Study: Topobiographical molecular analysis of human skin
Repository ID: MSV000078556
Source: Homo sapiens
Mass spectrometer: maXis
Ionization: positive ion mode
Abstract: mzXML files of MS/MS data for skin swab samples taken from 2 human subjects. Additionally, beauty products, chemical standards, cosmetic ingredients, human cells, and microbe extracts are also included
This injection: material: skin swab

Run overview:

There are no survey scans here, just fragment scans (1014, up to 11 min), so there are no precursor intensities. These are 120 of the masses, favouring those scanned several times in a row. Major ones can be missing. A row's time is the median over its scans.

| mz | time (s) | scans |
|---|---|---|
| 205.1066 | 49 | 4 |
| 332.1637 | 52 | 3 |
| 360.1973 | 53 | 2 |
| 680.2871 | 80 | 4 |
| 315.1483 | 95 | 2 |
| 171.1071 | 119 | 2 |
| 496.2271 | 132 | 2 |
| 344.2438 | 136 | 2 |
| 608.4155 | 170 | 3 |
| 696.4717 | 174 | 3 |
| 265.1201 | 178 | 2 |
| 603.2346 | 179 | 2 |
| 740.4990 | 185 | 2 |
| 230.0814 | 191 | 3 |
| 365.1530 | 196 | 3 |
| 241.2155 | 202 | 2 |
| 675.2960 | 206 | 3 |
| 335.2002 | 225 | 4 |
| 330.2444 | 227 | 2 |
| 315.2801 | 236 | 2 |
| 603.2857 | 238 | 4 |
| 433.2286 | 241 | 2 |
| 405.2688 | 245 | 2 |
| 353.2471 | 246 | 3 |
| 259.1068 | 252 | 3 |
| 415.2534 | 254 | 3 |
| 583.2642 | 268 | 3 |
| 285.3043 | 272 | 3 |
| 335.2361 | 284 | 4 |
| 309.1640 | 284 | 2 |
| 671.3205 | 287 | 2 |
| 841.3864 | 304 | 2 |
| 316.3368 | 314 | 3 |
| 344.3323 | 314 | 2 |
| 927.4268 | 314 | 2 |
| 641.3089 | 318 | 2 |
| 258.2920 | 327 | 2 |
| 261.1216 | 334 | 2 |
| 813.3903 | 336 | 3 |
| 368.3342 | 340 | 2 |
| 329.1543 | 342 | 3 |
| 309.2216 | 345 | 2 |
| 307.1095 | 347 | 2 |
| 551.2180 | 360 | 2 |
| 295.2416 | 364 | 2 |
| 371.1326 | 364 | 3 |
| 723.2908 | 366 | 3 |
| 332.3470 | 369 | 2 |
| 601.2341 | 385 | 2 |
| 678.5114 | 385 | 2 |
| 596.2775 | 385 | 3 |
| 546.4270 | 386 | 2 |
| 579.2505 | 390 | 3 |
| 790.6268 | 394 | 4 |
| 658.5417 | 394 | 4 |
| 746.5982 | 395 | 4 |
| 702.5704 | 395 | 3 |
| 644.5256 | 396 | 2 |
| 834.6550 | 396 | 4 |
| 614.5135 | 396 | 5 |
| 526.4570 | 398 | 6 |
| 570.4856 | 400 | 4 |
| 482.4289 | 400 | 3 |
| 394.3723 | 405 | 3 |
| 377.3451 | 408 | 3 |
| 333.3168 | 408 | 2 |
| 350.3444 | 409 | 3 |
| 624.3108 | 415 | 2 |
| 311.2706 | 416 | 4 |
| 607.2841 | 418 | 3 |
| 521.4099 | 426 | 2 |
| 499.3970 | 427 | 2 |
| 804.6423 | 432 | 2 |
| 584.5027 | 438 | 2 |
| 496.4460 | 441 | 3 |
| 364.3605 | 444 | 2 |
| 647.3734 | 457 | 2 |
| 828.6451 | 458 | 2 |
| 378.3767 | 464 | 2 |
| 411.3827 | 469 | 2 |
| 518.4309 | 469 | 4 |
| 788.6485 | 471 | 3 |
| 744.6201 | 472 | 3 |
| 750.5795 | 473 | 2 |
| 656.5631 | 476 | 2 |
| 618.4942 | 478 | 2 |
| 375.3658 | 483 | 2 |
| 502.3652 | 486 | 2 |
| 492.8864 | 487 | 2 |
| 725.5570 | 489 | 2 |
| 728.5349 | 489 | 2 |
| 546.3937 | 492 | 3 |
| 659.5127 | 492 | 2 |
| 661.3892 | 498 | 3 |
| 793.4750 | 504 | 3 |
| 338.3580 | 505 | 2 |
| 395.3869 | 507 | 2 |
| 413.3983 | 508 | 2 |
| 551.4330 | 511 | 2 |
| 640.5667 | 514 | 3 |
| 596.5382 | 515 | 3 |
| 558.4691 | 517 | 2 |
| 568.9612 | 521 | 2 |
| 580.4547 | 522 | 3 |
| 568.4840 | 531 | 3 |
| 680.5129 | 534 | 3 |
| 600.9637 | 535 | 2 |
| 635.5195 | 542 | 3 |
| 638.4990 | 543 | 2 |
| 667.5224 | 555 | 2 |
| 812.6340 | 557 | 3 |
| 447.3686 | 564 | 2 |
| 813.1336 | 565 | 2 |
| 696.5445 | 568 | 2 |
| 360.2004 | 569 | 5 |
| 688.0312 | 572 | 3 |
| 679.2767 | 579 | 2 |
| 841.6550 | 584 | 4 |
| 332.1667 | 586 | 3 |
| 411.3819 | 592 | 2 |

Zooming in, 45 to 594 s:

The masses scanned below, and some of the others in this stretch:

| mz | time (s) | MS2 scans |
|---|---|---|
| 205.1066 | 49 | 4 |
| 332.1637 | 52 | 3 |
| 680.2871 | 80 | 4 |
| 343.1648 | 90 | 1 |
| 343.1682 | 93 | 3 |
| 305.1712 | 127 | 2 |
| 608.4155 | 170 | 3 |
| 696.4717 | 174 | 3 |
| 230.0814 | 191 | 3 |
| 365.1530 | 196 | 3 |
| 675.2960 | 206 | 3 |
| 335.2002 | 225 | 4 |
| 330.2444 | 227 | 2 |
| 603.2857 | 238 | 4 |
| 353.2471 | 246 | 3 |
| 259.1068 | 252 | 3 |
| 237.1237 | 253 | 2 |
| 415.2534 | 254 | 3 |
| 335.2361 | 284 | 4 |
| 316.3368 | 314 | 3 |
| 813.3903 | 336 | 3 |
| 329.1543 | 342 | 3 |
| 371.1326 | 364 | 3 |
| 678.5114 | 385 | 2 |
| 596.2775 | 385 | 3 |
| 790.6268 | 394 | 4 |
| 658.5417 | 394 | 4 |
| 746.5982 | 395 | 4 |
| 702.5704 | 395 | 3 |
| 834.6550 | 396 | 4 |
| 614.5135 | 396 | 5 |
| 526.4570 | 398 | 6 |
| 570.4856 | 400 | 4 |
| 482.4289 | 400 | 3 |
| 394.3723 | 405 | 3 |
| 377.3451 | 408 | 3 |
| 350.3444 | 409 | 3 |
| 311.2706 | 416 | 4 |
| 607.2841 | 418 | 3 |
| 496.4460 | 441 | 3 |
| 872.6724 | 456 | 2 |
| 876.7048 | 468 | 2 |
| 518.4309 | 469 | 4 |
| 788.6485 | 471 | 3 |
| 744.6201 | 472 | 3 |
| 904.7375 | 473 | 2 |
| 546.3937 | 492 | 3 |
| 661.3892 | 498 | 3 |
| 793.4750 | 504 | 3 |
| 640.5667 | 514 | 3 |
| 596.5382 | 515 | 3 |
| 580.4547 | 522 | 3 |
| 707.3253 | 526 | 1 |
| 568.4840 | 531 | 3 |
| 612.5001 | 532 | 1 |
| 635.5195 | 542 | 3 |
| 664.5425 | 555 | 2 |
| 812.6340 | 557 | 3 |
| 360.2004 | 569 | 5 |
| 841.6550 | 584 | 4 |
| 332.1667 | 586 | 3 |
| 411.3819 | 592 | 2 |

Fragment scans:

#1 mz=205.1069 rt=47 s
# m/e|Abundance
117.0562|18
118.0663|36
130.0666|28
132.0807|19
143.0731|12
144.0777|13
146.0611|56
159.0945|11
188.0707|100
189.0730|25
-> Likely calcium adduct ion: CaC6H19N3O2+. A better scan would help confirm this.

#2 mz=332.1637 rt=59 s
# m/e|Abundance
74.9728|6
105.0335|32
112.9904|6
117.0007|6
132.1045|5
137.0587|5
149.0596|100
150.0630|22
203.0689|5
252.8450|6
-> Tentative composition C16H27ClNO4+. The call may need more than this one scan.
Ranked candidates for C16H23ClO4 [M+NH4]+:
0.10 O=C(OCCOCCOCCCCCCl)c1ccccc1 (in silico)
0.90 something else
Fragment ions:
m/z 149.0596 C9H9O2+
m/z 137.0587 C8H9O2+
m/z 105.0335 C7H5O+

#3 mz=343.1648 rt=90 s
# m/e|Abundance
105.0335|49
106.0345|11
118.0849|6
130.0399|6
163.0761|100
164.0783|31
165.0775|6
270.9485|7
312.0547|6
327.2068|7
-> Tentative composition C19H23N2O4+. A better scan would help confirm this.
Fragment ions:
m/z 163.0761 C10H11O2+
m/z 118.0849 C5H12NO2+
m/z 105.0335 C7H5O+

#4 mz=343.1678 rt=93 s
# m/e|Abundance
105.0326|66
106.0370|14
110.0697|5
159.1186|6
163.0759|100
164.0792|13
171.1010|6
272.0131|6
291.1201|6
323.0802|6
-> Tentative composition C19H23N2O4+. A better scan would help confirm this.
Fragment ions:
m/z 171.1010 C9H15O3+
m/z 163.0759 C10H11O2+
m/z 105.0326 C7H5O+

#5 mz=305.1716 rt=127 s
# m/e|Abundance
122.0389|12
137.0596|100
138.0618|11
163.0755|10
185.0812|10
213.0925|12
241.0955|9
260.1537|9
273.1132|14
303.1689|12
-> C18H25O4+; most likely C18H24O4 as [M+H]+. No structure assigned. A better scan would help confirm this.
Fragment ions:
m/z 185.0812 C9H13O4+
m/z 163.0755 C10H11O2+
m/z 137.0596 C8H9O2+

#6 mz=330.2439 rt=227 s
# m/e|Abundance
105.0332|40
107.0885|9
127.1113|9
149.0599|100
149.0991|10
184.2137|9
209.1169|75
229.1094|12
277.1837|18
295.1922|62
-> Tentative composition C21H32NO2+.

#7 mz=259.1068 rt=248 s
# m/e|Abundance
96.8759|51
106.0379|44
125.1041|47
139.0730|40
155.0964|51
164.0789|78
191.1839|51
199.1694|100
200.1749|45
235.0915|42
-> Tentative composition C12H16N2NaO3+. Another ion of the same compound would help confirm this. Some main peaks are unassigned, so the spectrum may be mixed.

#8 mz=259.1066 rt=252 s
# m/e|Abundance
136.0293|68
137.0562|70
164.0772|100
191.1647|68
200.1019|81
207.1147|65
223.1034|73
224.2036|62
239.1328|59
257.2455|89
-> Tentative composition C12H16N2NaO3+. Another ion of the same compound would help confirm this.

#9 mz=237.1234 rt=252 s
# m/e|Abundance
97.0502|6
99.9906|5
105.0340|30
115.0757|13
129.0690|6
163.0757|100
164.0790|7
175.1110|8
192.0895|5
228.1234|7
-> Tentative composition C12H17N2O3+.
Fragment ions:
m/z 163.0757 C10H11O2+ (C2H6N2O lost)
m/z 129.0690 C10H9+
m/z 115.0757 C6H11O2+
m/z 105.0340 C7H5O+

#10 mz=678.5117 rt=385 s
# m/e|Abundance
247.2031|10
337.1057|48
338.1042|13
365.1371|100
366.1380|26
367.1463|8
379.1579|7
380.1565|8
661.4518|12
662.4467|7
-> Tentative composition C36H73NO8P+. A better scan would help confirm this.

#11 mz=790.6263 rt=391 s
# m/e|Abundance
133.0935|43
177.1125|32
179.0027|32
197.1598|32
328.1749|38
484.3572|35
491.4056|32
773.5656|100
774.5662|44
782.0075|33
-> Tentative composition C44H89NO8P+. A better scan would help confirm this.

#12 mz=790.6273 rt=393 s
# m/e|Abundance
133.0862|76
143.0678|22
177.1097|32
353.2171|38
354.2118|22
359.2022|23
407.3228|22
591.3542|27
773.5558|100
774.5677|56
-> Tentative composition C44H89NO8P+. A better scan would help confirm this.

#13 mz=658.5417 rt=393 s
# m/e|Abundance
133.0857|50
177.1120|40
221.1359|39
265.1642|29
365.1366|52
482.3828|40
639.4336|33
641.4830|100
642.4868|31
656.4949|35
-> Tentative composition C41H72NO5+.

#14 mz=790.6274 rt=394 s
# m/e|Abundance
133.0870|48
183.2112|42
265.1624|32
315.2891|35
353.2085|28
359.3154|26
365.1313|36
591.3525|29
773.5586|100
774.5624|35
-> Tentative composition C44H89NO8P+. A better scan would help confirm this.

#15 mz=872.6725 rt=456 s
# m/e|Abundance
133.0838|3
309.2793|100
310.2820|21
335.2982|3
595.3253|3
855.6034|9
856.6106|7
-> Tentative composition C49H95NO9P+. Another ion of the same compound would help confirm this.
Fragment ions:
m/z 309.2793 C20H37O2+

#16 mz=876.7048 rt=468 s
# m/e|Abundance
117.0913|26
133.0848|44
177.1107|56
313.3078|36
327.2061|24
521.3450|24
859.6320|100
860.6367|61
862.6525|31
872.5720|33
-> Tentative composition C56H94NO6+. A better scan would help confirm this.
Fragment ions:
m/z 327.2061 C25H27+
m/z 313.3078 C20H41O2+
m/z 117.0913 C6H13O2+

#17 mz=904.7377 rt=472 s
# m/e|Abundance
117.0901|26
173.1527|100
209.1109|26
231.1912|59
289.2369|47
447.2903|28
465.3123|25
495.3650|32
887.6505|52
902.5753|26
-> Tentative composition C58H98NO6+.
Fragment ions:
m/z 465.3123 C34H41O+
m/z 447.2903 C30H39O3+
m/z 289.2369 C16H33O4+
m/z 173.1527 C10H21O2+
m/z 117.0901 C6H13O2+

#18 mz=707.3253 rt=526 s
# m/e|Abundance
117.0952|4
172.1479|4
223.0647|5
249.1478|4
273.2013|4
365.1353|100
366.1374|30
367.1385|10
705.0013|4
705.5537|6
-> Tentative composition C36H51O14+.
Ranked candidates for C36H50O14 [M+H]+:
0.37 Juncin K, CC(=O)OCC1=CC2OC(=O)C(C)C2(O)C(OC(C)=O)C2C3(CO3)C(OC(=O)CC(C)C)CC(OC(=O)CC(C)C)C2(C)C(OC(C)=O)C=C1
0.63 something else
Fragment ions:
m/z 365.1353 C22H21O5+
m/z 273.2013 C15H29O4+

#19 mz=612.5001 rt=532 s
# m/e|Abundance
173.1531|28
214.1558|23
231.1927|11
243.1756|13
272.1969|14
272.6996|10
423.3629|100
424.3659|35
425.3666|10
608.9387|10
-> Tentative composition C40H67O4+. The selected precursor is its M+1 isotope peak.

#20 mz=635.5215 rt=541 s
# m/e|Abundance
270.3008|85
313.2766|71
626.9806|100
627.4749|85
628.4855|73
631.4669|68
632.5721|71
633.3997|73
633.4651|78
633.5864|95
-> Tentative composition C39H71O6+. A better scan would help confirm this.

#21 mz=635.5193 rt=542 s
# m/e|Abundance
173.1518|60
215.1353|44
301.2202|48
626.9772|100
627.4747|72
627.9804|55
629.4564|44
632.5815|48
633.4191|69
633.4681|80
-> Tentative composition C39H71O6+. A better scan would help confirm this.

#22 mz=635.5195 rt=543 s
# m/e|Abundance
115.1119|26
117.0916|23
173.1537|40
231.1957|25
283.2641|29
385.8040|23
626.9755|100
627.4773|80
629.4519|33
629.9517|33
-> Tentative composition C39H71O6+. A better scan would help confirm this.

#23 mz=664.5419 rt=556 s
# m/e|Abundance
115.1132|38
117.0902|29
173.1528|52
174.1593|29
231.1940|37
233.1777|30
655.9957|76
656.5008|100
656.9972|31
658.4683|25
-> Tentative composition C36H74NO9+. A better scan would help confirm this.

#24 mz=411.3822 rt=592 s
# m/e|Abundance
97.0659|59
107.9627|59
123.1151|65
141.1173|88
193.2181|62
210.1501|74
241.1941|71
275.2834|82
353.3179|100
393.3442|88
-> Tentative composition C26H51O3+. Another ion of the same compound would help confirm this.

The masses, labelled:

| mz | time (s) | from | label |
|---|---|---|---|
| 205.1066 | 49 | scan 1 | probably a calcium adduct ion |
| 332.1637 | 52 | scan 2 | tentatively C16H27ClNO4+ |
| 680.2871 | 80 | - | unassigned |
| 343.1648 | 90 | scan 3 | tentatively C19H23N2O4+ |
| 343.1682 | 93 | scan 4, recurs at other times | tentatively C19H23N2O4+ (perhaps background, or a peak's tail) |
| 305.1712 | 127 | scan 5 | probably C18H24O4 [M+H]+ |
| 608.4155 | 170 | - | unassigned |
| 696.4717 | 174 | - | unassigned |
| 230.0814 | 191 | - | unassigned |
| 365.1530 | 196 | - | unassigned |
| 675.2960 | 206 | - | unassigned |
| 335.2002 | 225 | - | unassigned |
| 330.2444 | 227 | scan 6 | tentatively C21H32NO2+ |
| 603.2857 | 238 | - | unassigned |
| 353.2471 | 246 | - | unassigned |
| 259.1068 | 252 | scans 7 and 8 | tentatively C12H16N2NaO3+ (the spectrum may be mixed) |
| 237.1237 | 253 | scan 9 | tentatively C12H17N2O3+ |
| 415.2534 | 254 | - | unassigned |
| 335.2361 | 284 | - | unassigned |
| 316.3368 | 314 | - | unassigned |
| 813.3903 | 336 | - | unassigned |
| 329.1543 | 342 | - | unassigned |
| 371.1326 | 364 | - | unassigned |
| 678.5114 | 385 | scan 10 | tentatively C36H73NO8P+ |
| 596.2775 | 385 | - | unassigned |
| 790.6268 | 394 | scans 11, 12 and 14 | tentatively C44H89NO8P+, in a PEG-type series, so probably a contaminant |
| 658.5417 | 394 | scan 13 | tentatively C41H72NO5+, in a PEG-type series, so probably a contaminant |
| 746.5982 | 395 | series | likely a PEG-type polymer or detergent, in a series 44.026 Da apart in neutral mass |
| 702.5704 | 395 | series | likely a PEG-type polymer or detergent, in a series 44.026 Da apart in neutral mass |
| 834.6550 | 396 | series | likely a PEG-type polymer or detergent, in a series 44.026 Da apart in neutral mass |
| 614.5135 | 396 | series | likely a PEG-type polymer or detergent, in a series 44.026 Da apart in neutral mass |
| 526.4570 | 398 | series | likely a PEG-type polymer or detergent, in a series 44.026 Da apart in neutral mass |
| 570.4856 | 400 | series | likely a PEG-type polymer or detergent, in a series 44.026 Da apart in neutral mass |
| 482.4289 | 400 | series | likely a PEG-type polymer or detergent, in a series 44.026 Da apart in neutral mass |
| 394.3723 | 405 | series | likely a PEG-type polymer or detergent, in a series 44.026 Da apart in neutral mass |
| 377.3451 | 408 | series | likely a PEG-type polymer or detergent, in a series 44.026 Da apart in neutral mass |
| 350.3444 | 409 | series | likely a PEG-type polymer or detergent, in a series 44.026 Da apart in neutral mass |
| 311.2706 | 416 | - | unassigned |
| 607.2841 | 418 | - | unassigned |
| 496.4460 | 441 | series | likely a PEG-type polymer or detergent, in a series 44.026 Da apart in neutral mass |
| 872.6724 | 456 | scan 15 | tentatively C49H95NO9P+ |
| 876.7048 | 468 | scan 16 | tentatively C56H94NO6+ |
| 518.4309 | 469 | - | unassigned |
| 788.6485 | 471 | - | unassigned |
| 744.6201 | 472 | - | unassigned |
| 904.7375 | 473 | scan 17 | tentatively C58H98NO6+ |
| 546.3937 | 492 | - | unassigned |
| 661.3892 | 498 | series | likely a PEG-type polymer or detergent, in a series 44.026 Da apart in neutral mass |
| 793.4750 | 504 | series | likely a PEG-type polymer or detergent, in a series 44.026 Da apart in neutral mass |
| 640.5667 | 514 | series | likely a PEG-type polymer or detergent, in a series 44.026 Da apart in neutral mass |
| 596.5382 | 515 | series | likely a PEG-type polymer or detergent, in a series 44.026 Da apart in neutral mass |
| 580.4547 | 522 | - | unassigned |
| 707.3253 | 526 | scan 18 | tentatively C36H51O14+ |
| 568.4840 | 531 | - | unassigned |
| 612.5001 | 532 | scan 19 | perhaps an isotope peak of C40H67O4+ |
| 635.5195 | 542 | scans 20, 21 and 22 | tentatively C39H71O6+ |
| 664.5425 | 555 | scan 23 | tentatively C36H74NO9+ |
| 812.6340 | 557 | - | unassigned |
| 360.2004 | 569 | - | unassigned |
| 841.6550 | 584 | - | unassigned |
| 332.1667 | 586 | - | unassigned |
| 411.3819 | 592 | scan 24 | tentatively C26H51O3+ |